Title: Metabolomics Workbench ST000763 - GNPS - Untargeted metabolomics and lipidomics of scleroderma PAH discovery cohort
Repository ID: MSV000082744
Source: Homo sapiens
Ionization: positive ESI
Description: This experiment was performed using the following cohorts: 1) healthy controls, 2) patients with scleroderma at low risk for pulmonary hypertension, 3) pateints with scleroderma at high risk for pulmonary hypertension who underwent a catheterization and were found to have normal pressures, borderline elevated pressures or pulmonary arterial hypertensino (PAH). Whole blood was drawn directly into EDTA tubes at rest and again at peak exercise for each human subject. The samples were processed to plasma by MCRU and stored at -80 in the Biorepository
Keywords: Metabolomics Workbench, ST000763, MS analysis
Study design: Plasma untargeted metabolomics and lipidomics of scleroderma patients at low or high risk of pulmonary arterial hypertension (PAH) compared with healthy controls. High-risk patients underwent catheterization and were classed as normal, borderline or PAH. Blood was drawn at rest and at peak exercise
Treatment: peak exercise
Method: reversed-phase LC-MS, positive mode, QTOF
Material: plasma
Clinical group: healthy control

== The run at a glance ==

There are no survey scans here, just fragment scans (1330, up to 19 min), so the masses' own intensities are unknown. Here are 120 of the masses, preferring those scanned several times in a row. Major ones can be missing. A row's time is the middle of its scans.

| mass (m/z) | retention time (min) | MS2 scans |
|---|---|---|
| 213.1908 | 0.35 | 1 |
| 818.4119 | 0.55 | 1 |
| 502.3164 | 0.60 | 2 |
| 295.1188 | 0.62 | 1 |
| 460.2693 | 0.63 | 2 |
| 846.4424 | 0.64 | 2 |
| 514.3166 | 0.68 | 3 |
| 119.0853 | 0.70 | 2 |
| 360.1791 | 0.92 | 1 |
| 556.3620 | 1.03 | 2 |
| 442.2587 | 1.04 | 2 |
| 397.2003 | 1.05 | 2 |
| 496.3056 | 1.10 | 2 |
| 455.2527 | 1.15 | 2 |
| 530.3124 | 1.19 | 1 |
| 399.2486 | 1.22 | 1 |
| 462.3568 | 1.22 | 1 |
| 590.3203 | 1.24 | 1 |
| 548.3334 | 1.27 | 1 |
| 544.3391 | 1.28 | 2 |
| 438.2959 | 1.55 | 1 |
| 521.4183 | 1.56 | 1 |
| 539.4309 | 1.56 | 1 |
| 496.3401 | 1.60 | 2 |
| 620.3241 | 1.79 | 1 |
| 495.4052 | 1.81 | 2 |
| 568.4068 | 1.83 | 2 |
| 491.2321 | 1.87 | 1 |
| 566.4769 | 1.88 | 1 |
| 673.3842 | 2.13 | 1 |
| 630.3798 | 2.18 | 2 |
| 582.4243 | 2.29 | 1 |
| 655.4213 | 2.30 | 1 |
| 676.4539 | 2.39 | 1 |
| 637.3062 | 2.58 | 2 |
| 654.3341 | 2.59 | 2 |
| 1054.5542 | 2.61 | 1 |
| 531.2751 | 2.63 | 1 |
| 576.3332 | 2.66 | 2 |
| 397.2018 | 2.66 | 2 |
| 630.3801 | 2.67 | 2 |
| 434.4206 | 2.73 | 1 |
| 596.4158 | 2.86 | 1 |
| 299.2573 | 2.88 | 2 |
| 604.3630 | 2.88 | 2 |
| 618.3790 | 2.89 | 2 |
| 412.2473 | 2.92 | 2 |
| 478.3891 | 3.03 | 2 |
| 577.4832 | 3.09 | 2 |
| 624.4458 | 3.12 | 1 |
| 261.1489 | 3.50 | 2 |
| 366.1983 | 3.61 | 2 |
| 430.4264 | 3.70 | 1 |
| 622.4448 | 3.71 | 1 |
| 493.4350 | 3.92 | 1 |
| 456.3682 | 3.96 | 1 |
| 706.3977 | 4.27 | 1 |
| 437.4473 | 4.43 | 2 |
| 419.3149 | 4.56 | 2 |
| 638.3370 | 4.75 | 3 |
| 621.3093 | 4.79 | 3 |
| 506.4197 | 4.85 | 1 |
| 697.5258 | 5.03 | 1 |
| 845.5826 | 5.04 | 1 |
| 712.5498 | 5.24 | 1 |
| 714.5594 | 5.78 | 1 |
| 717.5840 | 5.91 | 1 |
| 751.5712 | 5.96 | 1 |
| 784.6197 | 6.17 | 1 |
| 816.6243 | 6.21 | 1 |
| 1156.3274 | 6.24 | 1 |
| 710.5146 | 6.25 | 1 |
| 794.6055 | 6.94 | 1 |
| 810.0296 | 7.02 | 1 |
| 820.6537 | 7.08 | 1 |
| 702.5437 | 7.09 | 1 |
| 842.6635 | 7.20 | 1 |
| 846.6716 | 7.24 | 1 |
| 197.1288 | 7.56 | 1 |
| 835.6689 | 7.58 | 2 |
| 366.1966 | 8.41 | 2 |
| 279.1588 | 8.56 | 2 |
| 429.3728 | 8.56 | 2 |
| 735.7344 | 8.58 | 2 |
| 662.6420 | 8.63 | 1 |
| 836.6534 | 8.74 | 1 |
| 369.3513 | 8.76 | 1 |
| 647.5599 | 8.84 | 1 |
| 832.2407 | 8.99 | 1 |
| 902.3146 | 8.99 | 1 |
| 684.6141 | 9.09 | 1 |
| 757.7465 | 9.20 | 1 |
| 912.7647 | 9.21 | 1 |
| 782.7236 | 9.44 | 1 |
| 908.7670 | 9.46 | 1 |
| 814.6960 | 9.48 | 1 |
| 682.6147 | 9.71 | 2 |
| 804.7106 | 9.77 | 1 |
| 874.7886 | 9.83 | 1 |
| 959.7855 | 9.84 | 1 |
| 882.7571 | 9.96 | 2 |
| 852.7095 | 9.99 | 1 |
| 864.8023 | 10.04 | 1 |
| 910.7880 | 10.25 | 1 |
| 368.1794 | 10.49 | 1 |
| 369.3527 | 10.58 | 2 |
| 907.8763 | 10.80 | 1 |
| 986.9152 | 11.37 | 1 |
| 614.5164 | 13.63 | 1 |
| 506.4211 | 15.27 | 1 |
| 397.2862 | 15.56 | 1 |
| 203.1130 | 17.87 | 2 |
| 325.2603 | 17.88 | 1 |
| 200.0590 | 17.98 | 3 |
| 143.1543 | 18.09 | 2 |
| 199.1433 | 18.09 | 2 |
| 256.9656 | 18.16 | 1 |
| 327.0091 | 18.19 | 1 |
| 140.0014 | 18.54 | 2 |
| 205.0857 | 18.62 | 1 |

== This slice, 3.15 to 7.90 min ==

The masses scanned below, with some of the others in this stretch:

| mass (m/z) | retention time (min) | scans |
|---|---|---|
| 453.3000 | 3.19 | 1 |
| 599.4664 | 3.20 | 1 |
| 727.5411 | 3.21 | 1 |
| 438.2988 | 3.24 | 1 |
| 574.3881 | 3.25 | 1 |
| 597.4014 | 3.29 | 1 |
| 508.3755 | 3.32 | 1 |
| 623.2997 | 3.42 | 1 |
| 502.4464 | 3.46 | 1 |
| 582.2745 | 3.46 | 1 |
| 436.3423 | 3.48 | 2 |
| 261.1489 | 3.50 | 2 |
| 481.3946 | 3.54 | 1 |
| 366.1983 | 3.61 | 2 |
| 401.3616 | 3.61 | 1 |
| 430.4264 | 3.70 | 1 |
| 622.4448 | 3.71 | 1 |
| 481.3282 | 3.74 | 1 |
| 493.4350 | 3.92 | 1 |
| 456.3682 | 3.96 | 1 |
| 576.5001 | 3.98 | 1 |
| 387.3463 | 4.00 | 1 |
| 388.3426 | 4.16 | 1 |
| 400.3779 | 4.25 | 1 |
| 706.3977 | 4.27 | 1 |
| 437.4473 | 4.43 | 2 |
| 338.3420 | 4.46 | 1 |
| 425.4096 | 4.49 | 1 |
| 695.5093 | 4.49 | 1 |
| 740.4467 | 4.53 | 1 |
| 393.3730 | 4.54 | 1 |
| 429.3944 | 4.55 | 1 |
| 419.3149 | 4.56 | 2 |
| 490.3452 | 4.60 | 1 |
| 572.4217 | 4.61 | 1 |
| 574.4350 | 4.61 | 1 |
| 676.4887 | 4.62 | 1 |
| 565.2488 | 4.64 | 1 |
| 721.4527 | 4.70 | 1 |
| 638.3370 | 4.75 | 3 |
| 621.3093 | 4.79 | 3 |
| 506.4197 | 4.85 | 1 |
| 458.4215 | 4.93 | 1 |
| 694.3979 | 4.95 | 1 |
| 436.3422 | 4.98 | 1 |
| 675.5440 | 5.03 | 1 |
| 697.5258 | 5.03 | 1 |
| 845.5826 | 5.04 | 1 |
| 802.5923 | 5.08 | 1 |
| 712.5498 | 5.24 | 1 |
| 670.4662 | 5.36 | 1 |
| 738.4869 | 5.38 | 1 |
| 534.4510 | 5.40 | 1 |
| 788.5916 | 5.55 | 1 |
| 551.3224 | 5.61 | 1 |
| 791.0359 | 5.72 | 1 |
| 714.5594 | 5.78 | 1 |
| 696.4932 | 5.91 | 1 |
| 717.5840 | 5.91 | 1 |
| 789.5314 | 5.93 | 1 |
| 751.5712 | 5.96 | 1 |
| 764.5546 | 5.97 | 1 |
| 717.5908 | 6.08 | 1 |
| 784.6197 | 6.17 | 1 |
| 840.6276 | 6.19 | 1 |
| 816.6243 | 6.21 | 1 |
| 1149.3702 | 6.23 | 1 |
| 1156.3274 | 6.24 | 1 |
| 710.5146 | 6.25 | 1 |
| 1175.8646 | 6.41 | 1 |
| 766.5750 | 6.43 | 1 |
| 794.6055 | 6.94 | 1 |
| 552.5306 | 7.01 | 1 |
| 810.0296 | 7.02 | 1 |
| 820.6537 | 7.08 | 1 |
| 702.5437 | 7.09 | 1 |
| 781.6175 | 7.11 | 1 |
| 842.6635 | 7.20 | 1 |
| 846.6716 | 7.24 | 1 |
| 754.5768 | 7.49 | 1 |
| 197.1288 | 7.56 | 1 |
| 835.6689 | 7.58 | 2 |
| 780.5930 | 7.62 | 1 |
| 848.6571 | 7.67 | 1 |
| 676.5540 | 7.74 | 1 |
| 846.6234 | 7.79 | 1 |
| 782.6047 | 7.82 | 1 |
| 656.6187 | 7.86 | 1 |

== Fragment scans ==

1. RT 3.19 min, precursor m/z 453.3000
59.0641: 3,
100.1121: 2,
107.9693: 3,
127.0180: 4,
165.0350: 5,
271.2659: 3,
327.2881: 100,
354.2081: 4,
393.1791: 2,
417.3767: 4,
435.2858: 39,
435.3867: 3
Best ion formula, uncertain: C22H46O7P+. This scan alone may not settle the call. Confidence 0.72.
Assigned peaks:
- m/z 435.2858 C22H44O6P+ (H2O lost)
- m/z 327.2881 C20H39O3+

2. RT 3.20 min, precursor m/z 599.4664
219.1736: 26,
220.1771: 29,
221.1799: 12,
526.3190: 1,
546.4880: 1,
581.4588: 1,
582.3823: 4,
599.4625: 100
Best ion formula, uncertain: C36H64NaO5+. This ion alone may not settle the call.

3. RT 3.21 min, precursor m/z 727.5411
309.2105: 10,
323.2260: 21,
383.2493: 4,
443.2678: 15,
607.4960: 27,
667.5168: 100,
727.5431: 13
Ranked ion formulas (unconfirmed): C40H76N2O7P+, score 0.14.

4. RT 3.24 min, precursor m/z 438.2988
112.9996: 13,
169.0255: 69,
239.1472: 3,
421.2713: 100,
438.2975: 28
Ranked ion formulas (unconfirmed): C21H45NO6P+, score 0.72; C26H41NNaO3+, score 0.17. Under C21H45NO6P+: fragments: 421.2713 C21H42O6P+, 169.0255 C4H10O5P+, 112.9996 CH6O4P+. Mass differences fit NH3 to 421.2713.

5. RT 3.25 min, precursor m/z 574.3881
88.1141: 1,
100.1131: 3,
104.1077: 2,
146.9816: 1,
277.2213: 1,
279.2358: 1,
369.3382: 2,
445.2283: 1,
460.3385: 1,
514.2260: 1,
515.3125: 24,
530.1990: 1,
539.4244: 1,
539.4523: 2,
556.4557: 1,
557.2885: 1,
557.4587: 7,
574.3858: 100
Ion C28H58NNaO7P+, likely [M+Na]+ of C28H58NO7P; structure open. Confidence 0.74. Class: Glycerophospholipids. This scan alone may not settle the call.
Assigned peaks:
- m/z 574.3858 C28H58NNaO7P+ precursor
- m/z 515.3125 C25H49NaO7P+ (C3H9N lost)
- m/z 369.3382 C23H45O3+
- m/z 146.9816 C2H5NaO4P+
- m/z 104.1077 C5H14NO+
- m/z 100.1131 C6H14N+

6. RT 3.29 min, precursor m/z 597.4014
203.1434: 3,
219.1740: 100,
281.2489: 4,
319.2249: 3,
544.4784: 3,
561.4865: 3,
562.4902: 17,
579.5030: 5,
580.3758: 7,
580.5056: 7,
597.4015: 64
Ranked ion formulas (unconfirmed): C34H53N4O5+, score 0.23.

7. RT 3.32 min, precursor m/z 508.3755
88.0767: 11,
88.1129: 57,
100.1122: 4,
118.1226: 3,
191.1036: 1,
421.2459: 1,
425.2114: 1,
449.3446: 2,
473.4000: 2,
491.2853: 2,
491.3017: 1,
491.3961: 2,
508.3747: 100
Ranked ion formulas (unconfirmed): C28H50N3O5+, score 0.08. Low-mass fragments fit 100.1122 C6H14N+, 88.1129 C5H14N+, 88.0767 C4H10NO+.

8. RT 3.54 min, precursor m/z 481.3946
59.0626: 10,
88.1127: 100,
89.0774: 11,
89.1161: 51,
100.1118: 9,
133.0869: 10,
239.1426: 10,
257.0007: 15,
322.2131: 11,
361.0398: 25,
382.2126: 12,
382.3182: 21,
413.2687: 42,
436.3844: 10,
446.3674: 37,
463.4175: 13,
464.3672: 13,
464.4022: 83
Mass differences fit NH3 to 464.3672. Low-mass fragments fit 133.0869 C6H13O3+, 100.1118 C6H14N+, 88.1127 C5H14N+.

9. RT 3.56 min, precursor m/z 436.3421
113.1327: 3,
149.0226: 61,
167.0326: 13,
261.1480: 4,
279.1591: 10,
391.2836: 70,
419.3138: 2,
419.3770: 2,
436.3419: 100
Ion C26H46NO4+, likely [M+NH4]+ of C26H42O4; structure open. Confidence 0.94. Class: Benzene and substituted derivatives.
Assigned peaks:
- m/z 436.3419 C26H46NO4+ precursor
- m/z 391.2836 C24H39O4+ (C2H7N lost)
- m/z 279.1591 C16H23O4+
- m/z 149.0226 C8H5O3+
- m/z 113.1327 C8H17+

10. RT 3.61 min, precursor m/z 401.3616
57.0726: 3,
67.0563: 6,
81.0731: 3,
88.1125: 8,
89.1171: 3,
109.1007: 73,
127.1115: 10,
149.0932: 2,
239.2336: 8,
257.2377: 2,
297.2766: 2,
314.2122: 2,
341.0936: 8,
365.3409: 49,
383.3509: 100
Ion C24H49O4+, likely [M+H]+ of C24H48O4; structure open. Confidence 0.99. Class: Fatty Acyls.
Assigned peaks:
- m/z 383.3509 C24H47O3+ (H2O lost)
- m/z 365.3409 C24H45O2+ (2 H2O lost)
- m/z 127.1115 C8H15O+
- m/z 109.1007 C8H13+

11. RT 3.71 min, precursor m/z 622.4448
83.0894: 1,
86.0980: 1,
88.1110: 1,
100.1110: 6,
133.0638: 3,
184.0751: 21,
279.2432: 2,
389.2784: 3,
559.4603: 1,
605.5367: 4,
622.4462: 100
Level 3: PC 24:0 | C32H64NO8P | [M+H]+.
Assigned peaks:
- m/z 622.4462 C32H65NO8P+ precursor
- m/z 184.0751 C12H10NO+

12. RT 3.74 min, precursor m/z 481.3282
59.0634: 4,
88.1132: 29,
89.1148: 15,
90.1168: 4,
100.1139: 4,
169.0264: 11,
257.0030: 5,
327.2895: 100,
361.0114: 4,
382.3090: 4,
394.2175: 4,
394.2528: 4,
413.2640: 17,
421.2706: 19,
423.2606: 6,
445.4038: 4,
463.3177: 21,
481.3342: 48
Ranked ion formulas (unconfirmed): C26H45N2O6+, score 0.62. If right, neutral C26H44N2O6, [M+H]+. Under C26H45N2O6+: fragment formulas: 463.3177 C26H43N2O5+, 421.2706 C23H37N2O5+, 413.2640 C21H37N2O6+, 327.2895 C20H39O3+, 88.1132 C5H14N+. Mass differences fit H2O to 463.3177, C5H8 to 413.2640.

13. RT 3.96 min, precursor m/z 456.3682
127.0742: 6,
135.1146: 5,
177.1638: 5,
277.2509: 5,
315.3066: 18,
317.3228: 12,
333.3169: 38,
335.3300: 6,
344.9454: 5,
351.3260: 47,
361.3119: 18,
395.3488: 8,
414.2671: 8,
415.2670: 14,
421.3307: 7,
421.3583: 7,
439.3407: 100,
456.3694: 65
Ion C26H50NO5+, likely [M+NH4]+ of C26H46O5; structure open. Confidence 0.96.
Structure candidates for C26H46O5 [M+NH4]+, most likely first:
- CCCCCCCCCCCCCCCCCC=C1CC(CO)(COC(C)=O)OC1=O (46%)
- none of these (54%)
Assigned peaks:
- m/z 456.3694 C26H50NO5+ precursor
- m/z 439.3407 C26H47O5+ (NH3 lost)
- m/z 421.3307 C26H45O4+ (H2O + NH3 lost)
- m/z 361.3119 C24H41O2+
- m/z 351.3260 C23H43O2+
- m/z 335.3300 C23H43O+
- m/z 333.3169 C23H41O+
- m/z 317.3228 C23H41+
- m/z 315.3066 C23H39+
- m/z 177.1638 C13H21+

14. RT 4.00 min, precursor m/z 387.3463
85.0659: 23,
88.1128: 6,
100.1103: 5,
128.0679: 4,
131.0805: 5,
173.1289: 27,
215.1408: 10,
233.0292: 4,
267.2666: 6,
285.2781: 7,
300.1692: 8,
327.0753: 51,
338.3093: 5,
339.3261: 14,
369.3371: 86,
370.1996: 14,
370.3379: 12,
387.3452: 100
Ion C23H47O4+, likely [M+H]+ of C23H46O4; structure open. Confidence 0.96. Class: Fatty Acyls.
Structure candidates for C23H46O4 [M+H]+, most likely first:
- [3-hydroxy-2-(hydroxymethyl)-2-methylpropyl] octadecanoate, CCCCCCCCCCCCCCCCCC(=O)OCC(C)(CO)CO (34%)
- none of these (66%)
Assigned peaks:
- m/z 387.3452 C23H47O4+ precursor
- m/z 369.3371 C23H45O3+ (H2O lost)
- m/z 339.3261 C22H43O2+ (CH4O2 lost)
- m/z 285.2781 C18H37O2+
- m/z 85.0659 C5H9O+

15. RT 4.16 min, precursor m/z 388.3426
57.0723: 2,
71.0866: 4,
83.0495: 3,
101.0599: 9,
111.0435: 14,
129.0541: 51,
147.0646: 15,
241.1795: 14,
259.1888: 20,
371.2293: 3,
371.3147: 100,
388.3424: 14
Ion formula C22H46NO4+; adduct and structure open. Confidence 1.00. Class: Fatty Acyls.
Assigned peaks:
- m/z 388.3424 C22H46NO4+ precursor
- m/z 371.3147 C22H43O4+ (NH3 lost)
- m/z 147.0646 C6H11O4+
- m/z 129.0541 C6H9O3+
- m/z 111.0435 C6H7O2+
- m/z 101.0599 C5H9O2+

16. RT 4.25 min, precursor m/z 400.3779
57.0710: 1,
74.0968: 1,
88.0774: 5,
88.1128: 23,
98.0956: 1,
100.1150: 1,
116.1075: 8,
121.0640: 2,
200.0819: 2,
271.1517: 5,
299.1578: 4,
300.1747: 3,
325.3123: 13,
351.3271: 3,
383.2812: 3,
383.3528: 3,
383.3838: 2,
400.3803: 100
Ion C24H50NO3+, likely [M+H]+ of C24H49NO3; structure open. Confidence 0.94. Class: Fatty Acyls.
Structure candidates for C24H49NO3 [M+H]+, most likely first:
- N,N-bis(3-hydroxypropyl)octadecanamide, CCCCCCCCCCCCCCCCCC(=O)N(CCCO)CCCO (10%)
- N,N-bis(2-hydroxypropyl)octadecanamide, CCCCCCCCCCCCCCCCCC(=O)N(CC(C)O)CC(C)O (4%)
- none of these (86%)
Assigned peaks:
- m/z 400.3803 C24H50NO3+ precursor
- m/z 383.3528 C24H47O3+ (NH3 lost)
- m/z 351.3271 C23H43O2+
- m/z 325.3123 C21H41O2+ (C3H9NO lost)
- m/z 121.0640 C8H9O+
- m/z 116.1075 C6H14NO+
- m/z 98.0956 C6H12N+
- m/z 88.1128 C5H14N+
- m/z 74.0968 C4H12N+
- m/z 57.0710 C4H9+

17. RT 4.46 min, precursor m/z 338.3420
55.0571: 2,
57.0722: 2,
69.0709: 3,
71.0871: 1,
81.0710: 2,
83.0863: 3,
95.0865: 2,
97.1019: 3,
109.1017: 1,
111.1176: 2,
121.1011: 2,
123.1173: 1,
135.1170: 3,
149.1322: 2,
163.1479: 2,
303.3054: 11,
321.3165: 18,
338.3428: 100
[M+H]+ of FA 22:1 amide, C22H43NO; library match, given at the level the spectrum supports.
Assigned peaks:
- m/z 338.3428 C22H44NO+ precursor
- m/z 321.3165 C22H41O+ (NH3 lost)
- m/z 303.3054 C22H39+ (H2O + NH3 lost)
- m/z 163.1479 C12H19+
- m/z 149.1322 C11H17+
- m/z 135.1170 C10H15+
- m/z 123.1173 C9H15+
- m/z 121.1011 C9H13+
- m/z 111.1176 C8H15+
- m/z 109.1017 C8H13+
- m/z 97.1019 C7H13+
- m/z 95.0865 C7H11+
- m/z 83.0863 C6H11+
- m/z 81.0710 C6H9+
- m/z 69.0709 C5H9+

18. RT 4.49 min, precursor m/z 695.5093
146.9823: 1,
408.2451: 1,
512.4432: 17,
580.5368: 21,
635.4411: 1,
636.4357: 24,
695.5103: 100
[M+Na]+ of SM 32:2;O2, C37H73N2O6P. Confidence 0.96.
Assigned peaks:
- m/z 695.5103 C37H73N2NaO6P+ precursor
- m/z 636.4357 C34H64NNaO6P+ (C3H9N lost)
- m/z 635.4411 C35H65NaO6P+ (C2H8N2 lost)
- m/z 512.4432 C32H59NNaO2+

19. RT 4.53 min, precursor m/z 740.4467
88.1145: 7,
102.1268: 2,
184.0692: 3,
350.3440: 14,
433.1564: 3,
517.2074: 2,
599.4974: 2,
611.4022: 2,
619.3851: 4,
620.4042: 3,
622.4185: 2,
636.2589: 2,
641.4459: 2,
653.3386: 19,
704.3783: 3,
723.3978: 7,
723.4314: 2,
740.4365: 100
Mass differences fit C5H7NO3 to 611.4022. Low-mass fragments fit 102.1268 C6H16N+.

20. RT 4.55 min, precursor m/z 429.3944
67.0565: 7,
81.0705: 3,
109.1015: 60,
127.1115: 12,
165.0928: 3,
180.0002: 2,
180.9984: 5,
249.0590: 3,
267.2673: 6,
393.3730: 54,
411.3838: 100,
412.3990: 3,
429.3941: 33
Ion C26H53O4+, likely [M+H]+ of C26H52O4; structure open. Confidence 1.00. Class: Fatty Acyls.
Assigned peaks:
- m/z 429.3941 C26H53O4+ precursor
- m/z 411.3838 C26H51O3+ (H2O lost)
- m/z 393.3730 C26H49O2+ (2 H2O lost)
- m/z 267.2673 C18H35O+
- m/z 127.1115 C8H15O+
- m/z 109.1015 C8H13+

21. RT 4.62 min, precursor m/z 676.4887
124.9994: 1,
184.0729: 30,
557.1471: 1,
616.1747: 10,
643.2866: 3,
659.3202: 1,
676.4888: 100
PC 28:1, C36H70NO8P, [M+H]+; phosphatidylcholine by its class-specific fragments.
Assigned peaks:
- m/z 676.4888 C36H71NO8P+ precursor
- m/z 184.0729 C5H15NO4P+

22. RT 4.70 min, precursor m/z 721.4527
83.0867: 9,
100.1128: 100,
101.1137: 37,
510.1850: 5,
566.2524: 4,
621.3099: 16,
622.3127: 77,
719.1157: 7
Low-mass fragments fit 100.1128 C6H14N+, 83.0867 C6H11+.

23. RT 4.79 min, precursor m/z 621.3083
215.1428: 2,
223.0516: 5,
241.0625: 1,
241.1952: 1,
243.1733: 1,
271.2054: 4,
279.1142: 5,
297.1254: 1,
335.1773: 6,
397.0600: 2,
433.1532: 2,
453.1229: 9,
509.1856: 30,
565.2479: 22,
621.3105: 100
Ion C33H51O7P2+, likely [M+H]+ of C33H50O7P2; structure open. Confidence 0.94. Class: Benzene and substituted derivatives.
Assigned peaks:
- m/z 621.3105 C33H51O7P2+ precursor
- m/z 565.2479 C29H43O7P2+ (C4H8 lost)
- m/z 509.1856 C25H35O7P2+
- m/z 453.1229 C21H27O7P2+
- m/z 433.1532 C19H31O7P2+
- m/z 397.0600 C17H19O7P2+
- m/z 271.2054 C19H27O+
- m/z 223.0516 C11H12O3P+
- m/z 215.1428 C15H19O+

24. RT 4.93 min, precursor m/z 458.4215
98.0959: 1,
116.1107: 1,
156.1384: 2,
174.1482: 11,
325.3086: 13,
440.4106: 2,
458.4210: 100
Ion C27H56NO4+, likely [M+H]+ of C27H55NO4; structure open. Confidence 0.94. Class: Fatty Acyls.
Structure candidates for C27H55NO4 [M+H]+, most likely first:
- CCCCCCCCCCCCCCCCCC(=O)OC(C)CN(CC(C)O)CC(C)O (in silico) (10%)
- none of these (90%)
Assigned peaks:
- m/z 458.4210 C27H56NO4+ precursor
- m/z 440.4106 C27H54NO3+ (H2O lost)
- m/z 325.3086 C21H41O2+
- m/z 174.1482 C9H20NO2+
- m/z 156.1384 C9H18NO+
- m/z 98.0959 C6H12N+

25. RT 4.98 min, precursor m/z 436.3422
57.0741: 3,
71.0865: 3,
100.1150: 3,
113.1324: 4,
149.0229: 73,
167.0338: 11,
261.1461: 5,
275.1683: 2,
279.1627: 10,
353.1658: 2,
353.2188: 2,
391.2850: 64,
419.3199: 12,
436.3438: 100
Ion C26H46NO4+, likely [M+NH4]+ of C26H42O4; structure open. Confidence 0.94.
Assigned peaks:
- m/z 436.3438 C26H46NO4+ precursor
- m/z 391.2850 C24H39O4+ (C2H7N lost)
- m/z 167.0338 C8H7O4+
- m/z 149.0229 C8H5O3+
- m/z 113.1324 C8H17+
- m/z 71.0865 C5H11+

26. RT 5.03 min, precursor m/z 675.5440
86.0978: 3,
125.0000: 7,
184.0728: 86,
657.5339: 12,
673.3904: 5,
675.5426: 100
sphingomyelin; SM 32:1;O2; C37H75N2O6P; [M+H]+. Only the total of carbons and double bonds is known.
Assigned peaks:
- m/z 675.5426 C37H76N2O6P+ precursor
- m/z 657.5339 C37H74N2O5P+ (H2O lost)
- m/z 184.0728 C5H15NO4P+
- m/z 125.0000 C2H6O4P+

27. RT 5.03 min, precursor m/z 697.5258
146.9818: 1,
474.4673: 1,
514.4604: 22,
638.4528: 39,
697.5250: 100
Elutes with scan 26, and the two masses fit one molecule, C37H75N2O6P, as [M+H]+ there and [M+Na]+ here. [M+Na]+ of SM 32:1;O2, C37H75N2O6P. Confidence 0.96.
Assigned peaks:
- m/z 697.5250 C37H75N2NaO6P+ precursor
- m/z 638.4528 C34H66NNaO6P+ (C3H9N lost)

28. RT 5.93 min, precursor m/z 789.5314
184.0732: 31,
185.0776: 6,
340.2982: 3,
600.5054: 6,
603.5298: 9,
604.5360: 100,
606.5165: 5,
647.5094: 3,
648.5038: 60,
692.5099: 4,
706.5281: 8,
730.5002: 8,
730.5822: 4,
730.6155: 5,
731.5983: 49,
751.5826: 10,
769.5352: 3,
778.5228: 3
Best ion formula, uncertain: C45H75NO8P+. What was isolated is the M+1 isotope of that ion.

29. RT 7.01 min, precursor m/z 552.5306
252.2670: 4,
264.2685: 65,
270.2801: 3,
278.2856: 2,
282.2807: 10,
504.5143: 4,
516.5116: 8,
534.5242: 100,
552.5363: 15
Likely the lipid Cer 35:1;O2 (C35H69NO3, [M+H]+). Confidence 0.75.
Assigned peaks:
- m/z 552.5363 C35H70NO3+ precursor
- m/z 534.5242 C35H68NO2+ (H2O lost)
- m/z 516.5116 C35H66NO+ (2 H2O lost)
- m/z 282.2807 C18H36NO+
- m/z 264.2685 C18H34N+

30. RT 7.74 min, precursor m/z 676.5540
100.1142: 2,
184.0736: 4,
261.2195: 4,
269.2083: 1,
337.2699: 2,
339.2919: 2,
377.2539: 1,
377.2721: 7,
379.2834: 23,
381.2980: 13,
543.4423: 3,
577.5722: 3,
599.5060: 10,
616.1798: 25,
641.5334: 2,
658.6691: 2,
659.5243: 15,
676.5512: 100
Ion formula C41H74NO6+; adduct and structure open. Confidence 0.97. Class: Glycerolipids.
Assigned peaks:
- m/z 676.5512 C41H74NO6+ precursor
- m/z 659.5243 C41H71O6+ (NH3 lost)
- m/z 599.5060 C39H67O4+ (C2H7NO2 lost)
- m/z 543.4423 C35H59O4+
- m/z 381.2980 C23H41O4+
- m/z 379.2834 C23H39O4+

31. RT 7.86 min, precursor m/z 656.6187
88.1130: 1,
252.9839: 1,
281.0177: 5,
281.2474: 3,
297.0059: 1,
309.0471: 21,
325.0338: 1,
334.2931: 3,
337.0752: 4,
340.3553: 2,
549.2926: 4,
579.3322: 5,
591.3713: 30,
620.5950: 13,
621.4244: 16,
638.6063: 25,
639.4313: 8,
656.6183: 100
Best ion formula, uncertain: C40H82NO5+.

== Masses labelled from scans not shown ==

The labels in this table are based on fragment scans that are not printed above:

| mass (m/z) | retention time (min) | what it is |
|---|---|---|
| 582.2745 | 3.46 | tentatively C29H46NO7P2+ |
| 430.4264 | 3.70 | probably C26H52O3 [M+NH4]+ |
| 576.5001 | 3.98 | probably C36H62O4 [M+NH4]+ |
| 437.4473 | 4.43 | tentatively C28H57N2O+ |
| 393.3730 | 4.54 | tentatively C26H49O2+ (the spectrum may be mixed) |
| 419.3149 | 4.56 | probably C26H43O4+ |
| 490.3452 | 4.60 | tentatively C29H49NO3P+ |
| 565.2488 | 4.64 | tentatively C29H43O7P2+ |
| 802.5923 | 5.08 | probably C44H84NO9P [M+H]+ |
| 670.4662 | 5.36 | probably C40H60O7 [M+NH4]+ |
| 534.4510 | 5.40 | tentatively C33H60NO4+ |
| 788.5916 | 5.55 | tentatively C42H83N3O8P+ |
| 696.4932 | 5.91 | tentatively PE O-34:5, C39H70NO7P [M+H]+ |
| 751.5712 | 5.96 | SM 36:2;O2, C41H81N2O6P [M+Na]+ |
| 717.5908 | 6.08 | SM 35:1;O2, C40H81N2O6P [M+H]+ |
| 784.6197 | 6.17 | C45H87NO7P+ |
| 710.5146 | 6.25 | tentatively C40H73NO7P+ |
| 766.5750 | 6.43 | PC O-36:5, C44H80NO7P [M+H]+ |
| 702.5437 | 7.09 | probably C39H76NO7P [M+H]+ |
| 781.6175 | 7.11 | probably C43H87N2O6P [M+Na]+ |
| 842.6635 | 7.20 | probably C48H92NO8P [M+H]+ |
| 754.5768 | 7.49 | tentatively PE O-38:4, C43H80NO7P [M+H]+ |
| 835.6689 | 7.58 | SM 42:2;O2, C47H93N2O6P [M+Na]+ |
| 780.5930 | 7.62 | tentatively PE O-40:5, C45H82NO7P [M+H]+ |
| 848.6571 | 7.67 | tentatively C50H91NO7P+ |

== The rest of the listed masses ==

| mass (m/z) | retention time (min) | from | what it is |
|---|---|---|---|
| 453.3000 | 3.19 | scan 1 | tentatively C22H46O7P+ |
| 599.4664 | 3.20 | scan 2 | tentatively C36H64NaO5+ |
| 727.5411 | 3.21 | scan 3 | no label |
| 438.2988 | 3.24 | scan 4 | no label |
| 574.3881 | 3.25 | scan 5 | probably C28H58NO7P [M+Na]+ |
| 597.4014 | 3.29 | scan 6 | no label |
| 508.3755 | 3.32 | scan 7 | no label |
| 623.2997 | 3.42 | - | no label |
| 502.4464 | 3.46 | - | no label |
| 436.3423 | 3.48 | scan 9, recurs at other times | probably C26H42O4 [M+NH4]+ (perhaps background, or a peak's tail) |
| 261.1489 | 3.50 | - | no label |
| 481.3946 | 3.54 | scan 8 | no label |
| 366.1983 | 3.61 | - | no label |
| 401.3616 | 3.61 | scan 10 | probably C24H48O4 [M+H]+ |
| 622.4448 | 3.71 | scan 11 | PC 24:0, C32H64NO8P [M+H]+ |
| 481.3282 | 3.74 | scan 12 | no label |
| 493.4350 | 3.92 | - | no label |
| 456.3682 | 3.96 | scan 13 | probably C26H46O5 [M+NH4]+ |
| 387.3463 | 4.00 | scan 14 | probably C23H46O4 [M+H]+ |
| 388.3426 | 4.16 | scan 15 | C22H46NO4+ |
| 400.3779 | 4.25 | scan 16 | probably C24H49NO3 [M+H]+ |
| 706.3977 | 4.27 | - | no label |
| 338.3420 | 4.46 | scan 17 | putatively FA 22:1 amide, C22H43NO [M+H]+, usually a lab contaminant |
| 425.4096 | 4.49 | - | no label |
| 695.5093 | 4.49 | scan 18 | SM 32:2;O2, C37H73N2O6P [M+Na]+ |
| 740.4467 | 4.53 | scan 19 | no label |
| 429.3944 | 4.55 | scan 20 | probably C26H52O4 [M+H]+ |
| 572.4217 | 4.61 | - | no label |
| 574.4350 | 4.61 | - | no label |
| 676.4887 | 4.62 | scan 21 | PC 28:1, C36H70NO8P [M+H]+ |
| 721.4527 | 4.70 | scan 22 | no label |
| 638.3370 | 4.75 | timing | probably [M+NH4]+ of the molecule that gives 621.3093 (C33H50O7P2) |
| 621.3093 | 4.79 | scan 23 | probably C33H50O7P2 [M+H]+ |
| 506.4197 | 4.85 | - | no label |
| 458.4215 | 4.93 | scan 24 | probably C27H55NO4 [M+H]+ |
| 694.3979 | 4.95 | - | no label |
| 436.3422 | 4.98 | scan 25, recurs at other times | probably C26H42O4 [M+NH4]+ (perhaps background, or a peak's tail) |
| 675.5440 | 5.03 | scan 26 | SM 32:1;O2, C37H75N2O6P [M+H]+ |
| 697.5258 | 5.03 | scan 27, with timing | probably [M+Na]+ of the molecule that gives 675.5440 (SM 32:1;O2) |
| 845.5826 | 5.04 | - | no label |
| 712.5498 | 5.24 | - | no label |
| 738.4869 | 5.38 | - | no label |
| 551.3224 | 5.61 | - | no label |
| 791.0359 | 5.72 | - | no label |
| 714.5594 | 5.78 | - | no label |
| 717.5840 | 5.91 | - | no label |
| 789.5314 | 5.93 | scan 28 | perhaps an isotope peak of C45H75NO8P+ |
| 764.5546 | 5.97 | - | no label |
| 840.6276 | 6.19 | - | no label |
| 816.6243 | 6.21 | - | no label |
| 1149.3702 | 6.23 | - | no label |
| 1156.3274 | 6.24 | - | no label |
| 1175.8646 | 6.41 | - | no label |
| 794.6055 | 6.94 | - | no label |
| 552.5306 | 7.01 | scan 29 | likely Cer 35:1;O2, C35H69NO3 [M+H]+ |
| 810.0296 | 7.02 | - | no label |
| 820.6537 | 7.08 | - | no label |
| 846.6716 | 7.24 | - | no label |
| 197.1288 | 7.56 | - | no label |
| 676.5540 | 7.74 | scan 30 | C41H74NO6+ |
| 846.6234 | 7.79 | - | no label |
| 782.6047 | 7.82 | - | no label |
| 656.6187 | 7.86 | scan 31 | tentatively C40H82NO5+ |

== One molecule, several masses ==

- At 4.79 min, 2 masses probably come from one molecule, C33H50O7P2: 621.3093 [M+H]+ and 638.3370 [M+NH4]+.
- At 5.03 min, 2 masses probably come from one molecule, SM 32:1;O2 (C37H75N2O6P): 675.5440 [M+H]+ and 697.5258 [M+Na]+.